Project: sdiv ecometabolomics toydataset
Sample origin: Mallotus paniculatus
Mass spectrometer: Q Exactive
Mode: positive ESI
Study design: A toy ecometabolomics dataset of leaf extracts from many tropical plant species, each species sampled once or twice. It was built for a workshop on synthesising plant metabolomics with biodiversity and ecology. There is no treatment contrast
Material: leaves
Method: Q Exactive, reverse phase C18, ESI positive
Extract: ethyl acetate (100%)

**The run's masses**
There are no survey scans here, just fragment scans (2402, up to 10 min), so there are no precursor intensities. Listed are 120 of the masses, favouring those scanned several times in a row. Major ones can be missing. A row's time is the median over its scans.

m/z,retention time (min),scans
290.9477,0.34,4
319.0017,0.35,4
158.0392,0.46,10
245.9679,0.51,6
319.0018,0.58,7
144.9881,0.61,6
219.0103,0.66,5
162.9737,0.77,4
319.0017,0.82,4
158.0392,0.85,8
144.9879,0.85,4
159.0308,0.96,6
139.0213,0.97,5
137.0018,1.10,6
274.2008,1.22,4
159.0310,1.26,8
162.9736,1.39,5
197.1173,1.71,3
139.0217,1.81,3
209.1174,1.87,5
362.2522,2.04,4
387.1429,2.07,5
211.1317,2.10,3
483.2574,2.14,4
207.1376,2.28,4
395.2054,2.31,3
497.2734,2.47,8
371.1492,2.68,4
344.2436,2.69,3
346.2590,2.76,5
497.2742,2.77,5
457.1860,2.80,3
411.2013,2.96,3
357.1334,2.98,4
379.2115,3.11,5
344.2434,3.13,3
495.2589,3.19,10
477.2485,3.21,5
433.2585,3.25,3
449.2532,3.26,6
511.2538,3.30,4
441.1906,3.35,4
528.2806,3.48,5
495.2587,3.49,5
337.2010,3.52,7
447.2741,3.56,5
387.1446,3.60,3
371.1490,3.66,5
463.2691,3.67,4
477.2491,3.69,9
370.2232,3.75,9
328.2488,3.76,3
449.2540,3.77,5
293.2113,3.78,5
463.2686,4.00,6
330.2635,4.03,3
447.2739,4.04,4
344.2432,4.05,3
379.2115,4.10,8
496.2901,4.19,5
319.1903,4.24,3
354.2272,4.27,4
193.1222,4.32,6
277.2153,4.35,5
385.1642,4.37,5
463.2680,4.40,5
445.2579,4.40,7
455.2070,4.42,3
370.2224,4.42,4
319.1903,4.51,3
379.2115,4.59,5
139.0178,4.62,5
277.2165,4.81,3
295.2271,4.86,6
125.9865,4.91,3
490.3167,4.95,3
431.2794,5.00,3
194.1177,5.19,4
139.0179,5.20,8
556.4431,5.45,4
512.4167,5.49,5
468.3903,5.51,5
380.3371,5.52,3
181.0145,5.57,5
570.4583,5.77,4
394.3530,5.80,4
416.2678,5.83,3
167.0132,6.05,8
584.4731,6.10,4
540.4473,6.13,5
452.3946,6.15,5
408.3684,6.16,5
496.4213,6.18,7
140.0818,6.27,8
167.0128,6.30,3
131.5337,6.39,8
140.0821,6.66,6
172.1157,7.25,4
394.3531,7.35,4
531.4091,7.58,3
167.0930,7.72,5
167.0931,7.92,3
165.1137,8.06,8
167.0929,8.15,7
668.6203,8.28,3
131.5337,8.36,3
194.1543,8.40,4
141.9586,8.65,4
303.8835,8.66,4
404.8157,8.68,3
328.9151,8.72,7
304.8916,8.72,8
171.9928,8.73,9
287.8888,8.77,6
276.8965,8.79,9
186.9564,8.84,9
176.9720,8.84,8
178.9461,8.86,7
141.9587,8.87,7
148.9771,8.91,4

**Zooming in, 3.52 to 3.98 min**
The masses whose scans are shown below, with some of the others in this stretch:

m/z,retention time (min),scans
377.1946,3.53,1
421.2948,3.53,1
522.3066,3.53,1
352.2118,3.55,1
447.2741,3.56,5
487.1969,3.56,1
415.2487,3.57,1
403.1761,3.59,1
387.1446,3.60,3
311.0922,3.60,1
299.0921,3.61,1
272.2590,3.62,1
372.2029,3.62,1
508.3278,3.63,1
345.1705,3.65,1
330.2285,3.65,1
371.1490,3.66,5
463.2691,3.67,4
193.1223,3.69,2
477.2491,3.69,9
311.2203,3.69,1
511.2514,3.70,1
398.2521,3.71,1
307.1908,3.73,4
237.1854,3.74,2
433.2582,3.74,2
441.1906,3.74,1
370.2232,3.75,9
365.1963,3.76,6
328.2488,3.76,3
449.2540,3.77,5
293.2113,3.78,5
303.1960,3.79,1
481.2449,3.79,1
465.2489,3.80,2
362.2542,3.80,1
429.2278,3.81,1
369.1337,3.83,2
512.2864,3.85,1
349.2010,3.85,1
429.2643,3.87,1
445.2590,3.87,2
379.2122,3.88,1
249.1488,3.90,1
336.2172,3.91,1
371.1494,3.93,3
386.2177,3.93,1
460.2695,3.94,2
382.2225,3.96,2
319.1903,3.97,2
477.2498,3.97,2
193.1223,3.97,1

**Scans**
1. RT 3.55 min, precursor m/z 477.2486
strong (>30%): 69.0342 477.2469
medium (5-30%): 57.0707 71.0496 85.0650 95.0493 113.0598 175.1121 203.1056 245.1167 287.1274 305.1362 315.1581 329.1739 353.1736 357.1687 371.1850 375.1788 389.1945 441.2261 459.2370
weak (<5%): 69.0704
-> Ion formula C26H37O8+; adduct and structure open. Confidence 0.93.
Fragment ions: 477.2469 = C26H37O8+ (precursor); 459.2370 = C26H35O7+ (H2O lost); 441.2261 = C26H33O6+ (2 H2O lost); 371.1850 = C22H27O5+; 357.1687 = C21H25O5+; 329.1739 = C20H25O4+; 315.1581 = C19H23O4+; 287.1274 = C17H19O4+; 245.1167 = C15H17O3+; 175.1121 = C12H15O+; 113.0598 = C6H9O2+; 95.0493 = C6H7O+; 85.0650 = C5H9O+; 71.0496 = C4H7O+; 69.0704 = C5H9+; 69.0342 = C4H5O+; 57.0707 = C4H9+

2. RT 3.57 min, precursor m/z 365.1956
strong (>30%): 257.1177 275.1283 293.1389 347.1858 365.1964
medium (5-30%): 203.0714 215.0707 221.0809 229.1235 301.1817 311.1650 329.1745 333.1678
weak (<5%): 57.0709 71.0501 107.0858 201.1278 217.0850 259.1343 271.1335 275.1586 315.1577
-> Ion C20H29O6+, likely [M+H]+ of C20H28O6; structure open. Confidence 0.89.
Fragment ions: 365.1964 = C20H29O6+ (precursor); 347.1858 = C20H27O5+ (H2O lost); 329.1745 = C20H25O4+ (2 H2O lost); 311.1650 = C20H23O3+ (3 H2O lost); 301.1817 = C19H25O3+ (CH2O2 + H2O lost); 293.1389 = C16H21O5+ (C4H8O lost); 275.1283 = C16H19O4+ (C4H10O2 lost); 271.1335 = C17H19O3+; 259.1343 = C16H19O3+; 229.1235 = C15H17O2+; 221.0809 = C12H13O4+; 203.0714 = C12H11O3+; 201.1278 = C14H17O+; 107.0858 = C8H11+

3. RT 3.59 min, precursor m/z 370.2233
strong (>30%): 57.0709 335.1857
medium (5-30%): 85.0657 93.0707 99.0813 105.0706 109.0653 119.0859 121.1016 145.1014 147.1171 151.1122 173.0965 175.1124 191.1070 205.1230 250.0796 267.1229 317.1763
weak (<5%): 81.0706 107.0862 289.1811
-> Ion C19H32NO6+, likely [M+NH4]+ of C19H28O6; structure open. Confidence 0.94.
Fragment ions: 335.1857 = C19H27O5+ (H2O + NH3 lost); 317.1763 = C19H25O4+ (2 H2O + NH3 lost); 289.1811 = C18H25O3+; 267.1229 = C14H19O5+; 205.1230 = C13H17O2+; 191.1070 = C12H15O2+; 175.1124 = C12H15O+; 173.0965 = C12H13O+; 151.1122 = C10H15O+; 147.1171 = C11H15+; 145.1014 = C11H13+; 121.1016 = C9H13+; 119.0859 = C9H11+; 109.0653 = C7H9O+; 107.0862 = C8H11+; 105.0706 = C8H9+; 99.0813 = C6H11O+; 93.0707 = C7H9+; 85.0657 = C5H9O+; 81.0706 = C6H9+; 57.0709 = C4H9+

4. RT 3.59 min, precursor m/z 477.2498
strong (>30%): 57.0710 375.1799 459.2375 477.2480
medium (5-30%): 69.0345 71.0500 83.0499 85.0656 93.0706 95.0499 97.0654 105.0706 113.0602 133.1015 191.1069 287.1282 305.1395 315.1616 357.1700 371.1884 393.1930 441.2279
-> Ion formula C26H37O8+; adduct and structure open. Confidence 0.93.
Fragment ions: 477.2480 = C26H37O8+ (precursor); 459.2375 = C26H35O7+ (H2O lost); 441.2279 = C26H33O6+ (2 H2O lost); 393.1930 = C21H29O7+ (C5H8O lost); 375.1799 = C21H27O6+; 371.1884 = C22H27O5+; 357.1700 = C21H25O5+; 315.1616 = C19H23O4+; 305.1395 = C17H21O5+; 287.1282 = C17H19O4+; 191.1069 = C12H15O2+; 133.1015 = C10H13+; 113.0602 = C6H9O2+; 105.0706 = C8H9+; 97.0654 = C6H9O+; 95.0499 = C6H7O+; 93.0706 = C7H9+; 85.0656 = C5H9O+; 83.0499 = C5H7O+; 71.0500 = C4H7O+; 69.0345 = C4H5O+; 57.0710 = C4H9+

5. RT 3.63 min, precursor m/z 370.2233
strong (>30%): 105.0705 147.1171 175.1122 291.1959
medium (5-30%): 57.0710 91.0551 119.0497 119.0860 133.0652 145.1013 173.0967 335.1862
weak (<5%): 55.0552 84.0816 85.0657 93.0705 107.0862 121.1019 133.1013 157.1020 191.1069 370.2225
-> Ion C19H32NO6+, likely [M+NH4]+ of C19H28O6; structure open. This scan alone may not settle the call. Confidence 0.87.
Fragment ions: 370.2225 = C19H32NO6+ (precursor); 335.1862 = C19H27O5+ (H2O + NH3 lost); 291.1959 = C18H27O3+ (CH5NO3 lost); 175.1122 = C12H15O+; 173.0967 = C12H13O+; 157.1020 = C12H13+; 147.1171 = C11H15+; 145.1013 = C11H13+; 133.1013 = C10H13+; 133.0652 = C9H9O+; 121.1019 = C9H13+; 119.0860 = C9H11+; 119.0497 = C8H7O+; 107.0862 = C8H11+; 105.0705 = C8H9+; 91.0551 = C7H7+; 85.0657 = C5H9O+; 57.0710 = C4H9+; 55.0552 = C4H7+

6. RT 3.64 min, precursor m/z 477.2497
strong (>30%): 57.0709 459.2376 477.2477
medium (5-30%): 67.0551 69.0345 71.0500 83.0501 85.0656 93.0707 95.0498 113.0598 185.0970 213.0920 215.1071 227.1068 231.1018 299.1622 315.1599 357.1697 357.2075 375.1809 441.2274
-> Ion formula C26H37O8+; adduct and structure open. Confidence 0.93.
Fragment ions: 477.2477 = C26H37O8+ (precursor); 459.2376 = C26H35O7+ (H2O lost); 441.2274 = C26H33O6+ (2 H2O lost); 375.1809 = C21H27O6+; 357.2075 = C22H29O4+; 357.1697 = C21H25O5+; 315.1599 = C19H23O4+; 231.1018 = C14H15O3+; 227.1068 = C15H15O2+; 215.1071 = C14H15O2+; 213.0920 = C14H13O2+; 185.0970 = C13H13O+; 113.0598 = C6H9O2+; 95.0498 = C6H7O+; 93.0707 = C7H9+; 85.0656 = C5H9O+; 83.0501 = C5H7O+; 71.0500 = C4H7O+; 69.0345 = C4H5O+; 67.0551 = C5H7+; 57.0709 = C4H9+

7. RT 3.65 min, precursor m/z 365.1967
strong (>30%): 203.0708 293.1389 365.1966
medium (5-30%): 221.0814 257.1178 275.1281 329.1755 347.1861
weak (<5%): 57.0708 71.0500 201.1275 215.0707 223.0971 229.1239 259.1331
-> Ion C20H29O6+, likely [M+H]+ of C20H28O6; structure open. Confidence 0.91.
Fragment ions: 365.1966 = C20H29O6+ (precursor); 347.1861 = C20H27O5+ (H2O lost); 329.1755 = C20H25O4+ (2 H2O lost); 293.1389 = C16H21O5+ (C4H8O lost); 275.1281 = C16H19O4+ (C4H10O2 lost); 229.1239 = C15H17O2+; 221.0814 = C12H13O4+; 203.0708 = C12H11O3+

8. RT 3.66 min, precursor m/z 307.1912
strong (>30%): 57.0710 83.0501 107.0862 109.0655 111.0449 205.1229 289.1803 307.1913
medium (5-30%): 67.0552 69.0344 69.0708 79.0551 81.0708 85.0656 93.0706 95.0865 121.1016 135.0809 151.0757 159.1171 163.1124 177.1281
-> Ion formula C18H27O4+; adduct and structure open. Confidence 0.95.
Fragment ions: 307.1913 = C18H27O4+ (precursor); 289.1803 = C18H25O3+ (H2O lost); 205.1229 = C13H17O2+; 177.1281 = C12H17O+; 163.1124 = C11H15O+; 159.1171 = C12H15+; 151.0757 = C9H11O2+; 135.0809 = C9H11O+; 121.1016 = C9H13+; 111.0449 = C6H7O2+; 109.0655 = C7H9O+; 107.0862 = C8H11+; 95.0865 = C7H11+; 93.0706 = C7H9+; 85.0656 = C5H9O+; 83.0501 = C5H7O+; 81.0708 = C6H9+; 79.0551 = C6H7+; 69.0708 = C5H9+; 69.0344 = C4H5O+; 67.0552 = C5H7+; 57.0710 = C4H9+

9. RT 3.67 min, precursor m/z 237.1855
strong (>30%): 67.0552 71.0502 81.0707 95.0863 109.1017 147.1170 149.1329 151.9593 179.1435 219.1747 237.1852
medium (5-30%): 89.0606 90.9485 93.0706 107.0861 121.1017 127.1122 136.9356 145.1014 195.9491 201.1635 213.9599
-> Ion formula C15H25O2+; adduct and structure open. Confidence 1.00.
Fragment ions: 237.1852 = C15H25O2+ (precursor); 219.1747 = C15H23O+ (H2O lost); 201.1635 = C15H21+ (2 H2O lost); 179.1435 = C12H19O+ (C3H6O lost); 149.1329 = C11H17+ (C4H8O2 lost); 147.1170 = C11H15+ (C4H10O2 lost); 127.1122 = C8H15O+; 121.1017 = C9H13+; 109.1017 = C8H13+; 107.0861 = C8H11+; 95.0863 = C7H11+; 93.0706 = C7H9+; 81.0707 = C6H9+; 71.0502 = C4H7O+; 67.0552 = C5H7+

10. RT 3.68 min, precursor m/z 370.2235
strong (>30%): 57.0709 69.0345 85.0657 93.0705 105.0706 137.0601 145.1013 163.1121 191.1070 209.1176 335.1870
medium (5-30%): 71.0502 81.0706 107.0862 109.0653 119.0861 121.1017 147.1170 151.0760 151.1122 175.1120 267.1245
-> Ion C19H32NO6+, likely [M+NH4]+ of C19H28O6; structure open. This scan alone may not settle the call. Confidence 0.76.
Fragment ions: 335.1870 = C19H27O5+ (H2O + NH3 lost); 267.1245 = C14H19O5+; 209.1176 = C12H17O3+; 191.1070 = C12H15O2+; 175.1120 = C12H15O+; 163.1121 = C11H15O+; 151.1122 = C10H15O+; 151.0760 = C9H11O2+; 147.1170 = C11H15+; 145.1013 = C11H13+; 137.0601 = C8H9O2+; 121.1017 = C9H13+; 119.0861 = C9H11+; 109.0653 = C7H9O+; 107.0862 = C8H11+; 105.0706 = C8H9+; 93.0705 = C7H9+; 85.0657 = C5H9O+; 81.0706 = C6H9+; 71.0502 = C4H7O+; 69.0345 = C4H5O+; 57.0709 = C4H9+

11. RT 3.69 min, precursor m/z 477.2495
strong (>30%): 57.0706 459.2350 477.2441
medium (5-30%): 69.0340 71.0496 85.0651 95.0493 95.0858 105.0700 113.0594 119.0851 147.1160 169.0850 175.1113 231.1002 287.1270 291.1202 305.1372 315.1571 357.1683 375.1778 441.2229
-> Small ions: 119.0851 C9H11+, 105.0700 C8H9+, 95.0858 C7H11+, 71.0496 C4H7O+, 69.0340 C4H5O+, 57.0706 C4H9+.

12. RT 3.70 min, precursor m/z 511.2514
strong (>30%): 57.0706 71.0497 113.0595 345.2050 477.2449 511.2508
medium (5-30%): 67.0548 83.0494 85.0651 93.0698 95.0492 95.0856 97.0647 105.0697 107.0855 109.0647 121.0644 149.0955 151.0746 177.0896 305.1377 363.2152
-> Small ions: 107.0855 C8H11+, 105.0697 C8H9+, 95.0856 C7H11+, 93.0698 C7H9+, 71.0497 C4H7O+, 67.0548 C5H7+, 57.0706 C4H9+. Candidate ion formulas, none certain: C24H40NaO10+, score 0.14.

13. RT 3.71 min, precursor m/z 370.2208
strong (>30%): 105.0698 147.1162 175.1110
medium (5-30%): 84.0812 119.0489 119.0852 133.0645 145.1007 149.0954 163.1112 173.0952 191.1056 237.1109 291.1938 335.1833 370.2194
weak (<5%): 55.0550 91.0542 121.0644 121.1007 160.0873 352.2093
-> Ion formula probably C19H32NO6+. This scan alone may not settle the call.

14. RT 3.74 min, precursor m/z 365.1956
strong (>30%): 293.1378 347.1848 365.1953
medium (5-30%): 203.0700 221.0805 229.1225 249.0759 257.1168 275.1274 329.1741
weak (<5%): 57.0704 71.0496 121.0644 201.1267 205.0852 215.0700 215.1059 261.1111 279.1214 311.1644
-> Ion C20H29O6+, likely [M+H]+ of C20H28O6; structure open. Confidence 0.90.
Fragment ions: 365.1953 = C20H29O6+ (precursor); 347.1848 = C20H27O5+ (H2O lost); 329.1741 = C20H25O4+ (2 H2O lost); 293.1378 = C16H21O5+ (C4H8O lost); 275.1274 = C16H19O4+ (C4H10O2 lost); 249.0759 = C13H13O5+; 229.1225 = C15H17O2+; 221.0805 = C12H13O4+; 203.0700 = C12H11O3+

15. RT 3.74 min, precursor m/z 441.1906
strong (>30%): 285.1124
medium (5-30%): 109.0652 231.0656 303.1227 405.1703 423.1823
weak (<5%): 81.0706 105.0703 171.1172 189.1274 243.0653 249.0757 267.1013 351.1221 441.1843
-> Ion formula probably C25H29O7+. Confidence 0.61.
Fragment ions: 423.1823 = C25H27O6+ (H2O lost); 405.1703 = C25H25O5+ (2 H2O lost); 303.1227 = C17H19O5+; 285.1124 = C17H17O4+; 243.0653 = C14H11O4+; 231.0656 = C13H11O4+; 189.1274 = C13H17O+; 109.0652 = C7H9O+

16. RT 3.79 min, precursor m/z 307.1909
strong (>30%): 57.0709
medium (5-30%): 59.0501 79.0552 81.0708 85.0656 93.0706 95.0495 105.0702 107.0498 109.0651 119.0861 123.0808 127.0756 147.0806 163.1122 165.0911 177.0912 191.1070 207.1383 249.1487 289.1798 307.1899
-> Ion formula C18H27O4+; adduct and structure open. Confidence 0.99.
Fragment ions: 307.1899 = C18H27O4+ (precursor); 289.1798 = C18H25O3+ (H2O lost); 249.1487 = C15H21O3+ (C3H6O lost); 207.1383 = C13H19O2+; 191.1070 = C12H15O2+; 177.0912 = C11H13O2+; 165.0911 = C10H13O2+; 163.1122 = C11H15O+; 147.0806 = C10H11O+; 127.0756 = C7H11O2+; 123.0808 = C8H11O+; 119.0861 = C9H11+; 109.0651 = C7H9O+; 107.0498 = C7H7O+; 105.0702 = C8H9+; 95.0495 = C6H7O+; 93.0706 = C7H9+; 85.0656 = C5H9O+; 81.0708 = C6H9+; 79.0552 = C6H7+; 59.0501 = C3H7O+; 57.0709 = C4H9+

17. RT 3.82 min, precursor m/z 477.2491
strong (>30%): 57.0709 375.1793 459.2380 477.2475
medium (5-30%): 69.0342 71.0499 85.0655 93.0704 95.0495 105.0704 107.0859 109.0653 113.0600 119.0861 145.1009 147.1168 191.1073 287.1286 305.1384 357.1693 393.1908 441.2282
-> Ion formula C26H37O8+; adduct and structure open. Confidence 0.93.
Fragment ions: 477.2475 = C26H37O8+ (precursor); 459.2380 = C26H35O7+ (H2O lost); 441.2282 = C26H33O6+ (2 H2O lost); 393.1908 = C21H29O7+ (C5H8O lost); 375.1793 = C21H27O6+; 357.1693 = C21H25O5+; 305.1384 = C17H21O5+; 287.1286 = C17H19O4+; 191.1073 = C12H15O2+; 147.1168 = C11H15+; 145.1009 = C11H13+; 119.0861 = C9H11+; 113.0600 = C6H9O2+; 109.0653 = C7H9O+; 107.0859 = C8H11+; 105.0704 = C8H9+; 95.0495 = C6H7O+; 93.0704 = C7H9+; 85.0655 = C5H9O+; 71.0499 = C4H7O+; 69.0342 = C4H5O+; 57.0709 = C4H9+

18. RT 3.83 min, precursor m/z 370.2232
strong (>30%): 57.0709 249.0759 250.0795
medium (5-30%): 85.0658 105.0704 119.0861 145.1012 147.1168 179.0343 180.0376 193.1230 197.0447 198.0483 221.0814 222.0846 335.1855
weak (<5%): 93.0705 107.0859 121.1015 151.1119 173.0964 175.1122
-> Ion formula C19H32NO6+; adduct and structure open. This scan alone may not settle the call. Some main peaks are unassigned, so the spectrum may be mixed.

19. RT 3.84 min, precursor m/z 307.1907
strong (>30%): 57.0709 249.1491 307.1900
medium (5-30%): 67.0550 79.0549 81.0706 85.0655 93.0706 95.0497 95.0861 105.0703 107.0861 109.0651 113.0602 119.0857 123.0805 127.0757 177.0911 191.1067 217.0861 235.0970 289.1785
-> Ion formula C18H27O4+; adduct and structure open. Confidence 0.99.
Fragment ions: 307.1900 = C18H27O4+ (precursor); 249.1491 = C15H21O3+ (C3H6O lost); 235.0970 = C13H15O4+ (C5H12 lost); 191.1067 = C12H15O2+; 177.0911 = C11H13O2+; 127.0757 = C7H11O2+; 123.0805 = C8H11O+; 119.0857 = C9H11+; 113.0602 = C6H9O2+; 109.0651 = C7H9O+; 107.0861 = C8H11+; 105.0703 = C8H9+; 95.0861 = C7H11+; 95.0497 = C6H7O+; 93.0706 = C7H9+; 85.0655 = C5H9O+; 81.0706 = C6H9+; 79.0549 = C6H7+; 67.0550 = C5H7+; 57.0709 = C4H9+

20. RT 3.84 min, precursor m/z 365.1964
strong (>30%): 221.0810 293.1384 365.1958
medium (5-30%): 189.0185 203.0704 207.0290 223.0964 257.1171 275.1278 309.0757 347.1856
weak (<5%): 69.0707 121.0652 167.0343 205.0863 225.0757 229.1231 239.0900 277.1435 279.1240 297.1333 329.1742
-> Ion formula C20H29O6+; adduct and structure open. Confidence 0.97.
Fragment ions: 365.1958 = C20H29O6+ (precursor); 347.1856 = C20H27O5+ (H2O lost); 297.1333 = C15H21O6+ (C5H8 lost); 293.1384 = C16H21O5+ (C4H8O lost); 275.1278 = C16H19O4+ (C4H10O2 lost); 223.0964 = C12H15O4+; 221.0810 = C12H13O4+; 207.0290 = C10H7O5+; 203.0704 = C12H11O3+

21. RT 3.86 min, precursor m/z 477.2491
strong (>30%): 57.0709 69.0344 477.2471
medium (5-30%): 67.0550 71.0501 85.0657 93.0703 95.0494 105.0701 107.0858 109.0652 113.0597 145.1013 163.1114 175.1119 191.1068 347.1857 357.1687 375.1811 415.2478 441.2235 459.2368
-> Ion formula C26H37O8+; adduct and structure open. Confidence 0.93.
Fragment ions: 477.2471 = C26H37O8+ (precursor); 459.2368 = C26H35O7+ (H2O lost); 415.2478 = C25H35O5+ (CH2O3 lost); 375.1811 = C21H27O6+; 357.1687 = C21H25O5+; 347.1857 = C20H27O5+; 191.1068 = C12H15O2+; 175.1119 = C12H15O+; 163.1114 = C11H15O+; 145.1013 = C11H13+; 113.0597 = C6H9O2+; 109.0652 = C7H9O+; 107.0858 = C8H11+; 105.0701 = C8H9+; 95.0494 = C6H7O+; 93.0703 = C7H9+; 85.0657 = C5H9O+; 71.0501 = C4H7O+; 69.0344 = C4H5O+; 67.0550 = C5H7+; 57.0709 = C4H9+

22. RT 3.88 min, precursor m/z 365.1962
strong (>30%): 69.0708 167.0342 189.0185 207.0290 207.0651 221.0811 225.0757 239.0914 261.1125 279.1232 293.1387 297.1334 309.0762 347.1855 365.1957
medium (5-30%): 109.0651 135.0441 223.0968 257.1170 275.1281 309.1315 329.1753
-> Ion C20H29O6+, likely [M+H]+ of C20H28O6; structure open. Confidence 0.91.
Fragment ions: 365.1957 = C20H29O6+ (precursor); 347.1855 = C20H27O5+ (H2O lost); 329.1753 = C20H25O4+ (2 H2O lost); 297.1334 = C15H21O6+ (C5H8 lost); 293.1387 = C16H21O5+ (C4H8O lost); 279.1232 = C15H19O5+ (C5H10O lost); 275.1281 = C16H19O4+ (C4H10O2 lost); 261.1125 = C15H17O4+; 239.0914 = C12H15O5+; 225.0757 = C11H13O5+; 223.0968 = C12H15O4+; 221.0811 = C12H13O4+; 207.0651 = C11H11O4+; 207.0290 = C10H7O5+; 167.0342 = C8H7O4+; 135.0441 = C8H7O2+; 109.0651 = C7H9O+; 69.0708 = C5H9+
Ranked candidates for C20H28O6 [M+H]+: CC(C)=CCC1(O)C(=O)C(C(=O)C(C)C)=C(O)C2=C1OC(C(C)(C)O)C2 0.21; CC(C)=CCC1(O)C(=O)C(C(=O)C(C)C)=C(O)C2=C1OC(C)(C)C(O)C2 0.15; CC(C)=CCC(=O)C1(O)C(=O)C(C(=O)C(C)C)=C(O)C1(O)CC=C(C)C 0.03; something else 0.61

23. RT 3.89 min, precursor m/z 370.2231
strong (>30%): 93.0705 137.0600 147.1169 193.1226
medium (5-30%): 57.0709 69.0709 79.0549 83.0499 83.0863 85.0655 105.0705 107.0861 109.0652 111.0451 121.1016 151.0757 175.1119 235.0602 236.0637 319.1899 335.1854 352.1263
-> Ion C19H32NO6+, likely [M+NH4]+ of C19H28O6; structure open. Confidence 0.97.
Fragment ions: 335.1854 = C19H27O5+ (H2O + NH3 lost); 193.1226 = C12H17O2+; 175.1119 = C12H15O+; 151.0757 = C9H11O2+; 147.1169 = C11H15+; 137.0600 = C8H9O2+; 121.1016 = C9H13+; 111.0451 = C6H7O2+; 109.0652 = C7H9O+; 107.0861 = C8H11+; 105.0705 = C8H9+; 93.0705 = C7H9+; 85.0655 = C5H9O+; 83.0863 = C6H11+; 83.0499 = C5H7O+; 79.0549 = C6H7+; 69.0709 = C5H9+; 57.0709 = C4H9+

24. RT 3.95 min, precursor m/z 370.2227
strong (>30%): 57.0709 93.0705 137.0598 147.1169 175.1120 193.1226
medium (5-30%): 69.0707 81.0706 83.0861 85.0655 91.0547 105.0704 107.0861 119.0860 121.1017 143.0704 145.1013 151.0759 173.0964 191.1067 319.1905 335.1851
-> Ion C19H32NO6+, likely [M+NH4]+ of C19H28O6; structure open. Confidence 0.96.
Fragment ions: 335.1851 = C19H27O5+ (H2O + NH3 lost); 193.1226 = C12H17O2+; 191.1067 = C12H15O2+; 175.1120 = C12H15O+; 173.0964 = C12H13O+; 151.0759 = C9H11O2+; 147.1169 = C11H15+; 145.1013 = C11H13+; 143.0704 = C7H11O3+; 137.0598 = C8H9O2+; 121.1017 = C9H13+; 119.0860 = C9H11+; 107.0861 = C8H11+; 105.0704 = C8H9+; 93.0705 = C7H9+; 91.0547 = C7H7+; 85.0655 = C5H9O+; 83.0861 = C6H11+; 81.0706 = C6H9+; 69.0707 = C5H9+; 57.0709 = C4H9+

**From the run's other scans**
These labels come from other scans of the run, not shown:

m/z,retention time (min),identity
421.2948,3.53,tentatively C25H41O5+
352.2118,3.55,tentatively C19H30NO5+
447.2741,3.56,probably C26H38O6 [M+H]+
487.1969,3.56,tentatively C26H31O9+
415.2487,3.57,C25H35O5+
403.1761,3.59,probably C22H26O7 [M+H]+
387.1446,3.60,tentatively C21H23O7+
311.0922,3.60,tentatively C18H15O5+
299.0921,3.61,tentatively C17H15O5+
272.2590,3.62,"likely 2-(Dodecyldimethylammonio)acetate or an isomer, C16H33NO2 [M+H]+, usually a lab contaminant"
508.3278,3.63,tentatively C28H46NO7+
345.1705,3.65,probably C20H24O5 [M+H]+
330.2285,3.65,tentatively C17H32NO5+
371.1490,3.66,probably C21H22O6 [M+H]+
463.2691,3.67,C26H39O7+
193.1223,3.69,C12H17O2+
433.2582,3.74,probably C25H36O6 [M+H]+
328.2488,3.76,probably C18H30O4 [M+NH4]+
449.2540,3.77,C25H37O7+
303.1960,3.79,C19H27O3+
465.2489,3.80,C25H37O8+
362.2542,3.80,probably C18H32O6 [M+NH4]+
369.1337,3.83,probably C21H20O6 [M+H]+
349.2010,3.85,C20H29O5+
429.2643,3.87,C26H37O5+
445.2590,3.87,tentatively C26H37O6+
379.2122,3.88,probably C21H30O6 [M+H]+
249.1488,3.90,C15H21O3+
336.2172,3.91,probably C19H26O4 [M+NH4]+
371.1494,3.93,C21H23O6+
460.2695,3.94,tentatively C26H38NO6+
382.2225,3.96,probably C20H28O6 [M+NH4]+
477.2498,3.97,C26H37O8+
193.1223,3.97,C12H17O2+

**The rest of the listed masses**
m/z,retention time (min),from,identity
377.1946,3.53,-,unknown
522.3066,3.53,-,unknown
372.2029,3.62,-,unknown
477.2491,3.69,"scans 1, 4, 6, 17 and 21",C26H37O8+
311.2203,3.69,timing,probably [M+H]+ of the molecule that gives 328.2488 (C18H30O4)
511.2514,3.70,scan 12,unknown
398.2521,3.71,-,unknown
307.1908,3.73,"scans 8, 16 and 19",C18H27O4+
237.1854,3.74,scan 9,C15H25O2+
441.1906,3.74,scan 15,tentatively C25H29O7+
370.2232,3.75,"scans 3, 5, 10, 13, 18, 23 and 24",probably C19H28O6 [M+NH4]+
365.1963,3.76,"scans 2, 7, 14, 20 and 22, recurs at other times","probably C20H28O6 [M+H]+ (perhaps background, or a peak's tail)"
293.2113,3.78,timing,probably [M+H-H2O]+ of the molecule that gives 328.2488 (C18H30O4)
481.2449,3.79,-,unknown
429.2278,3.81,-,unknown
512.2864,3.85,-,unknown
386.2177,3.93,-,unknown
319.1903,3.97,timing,probably [M+H]+ of the molecule that gives 336.2172 (C19H26O4)

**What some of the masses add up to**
- At 3.76 min, 3 masses probably come from one molecule, C18H30O4: 328.2488 [M+NH4]+, 311.2203 [M+H]+ and 293.2113 [M+H-H2O]+.
- At 3.91 min, 2 masses probably come from one molecule, C19H26O4: 336.2172 [M+NH4]+ and 319.1903 [M+H]+.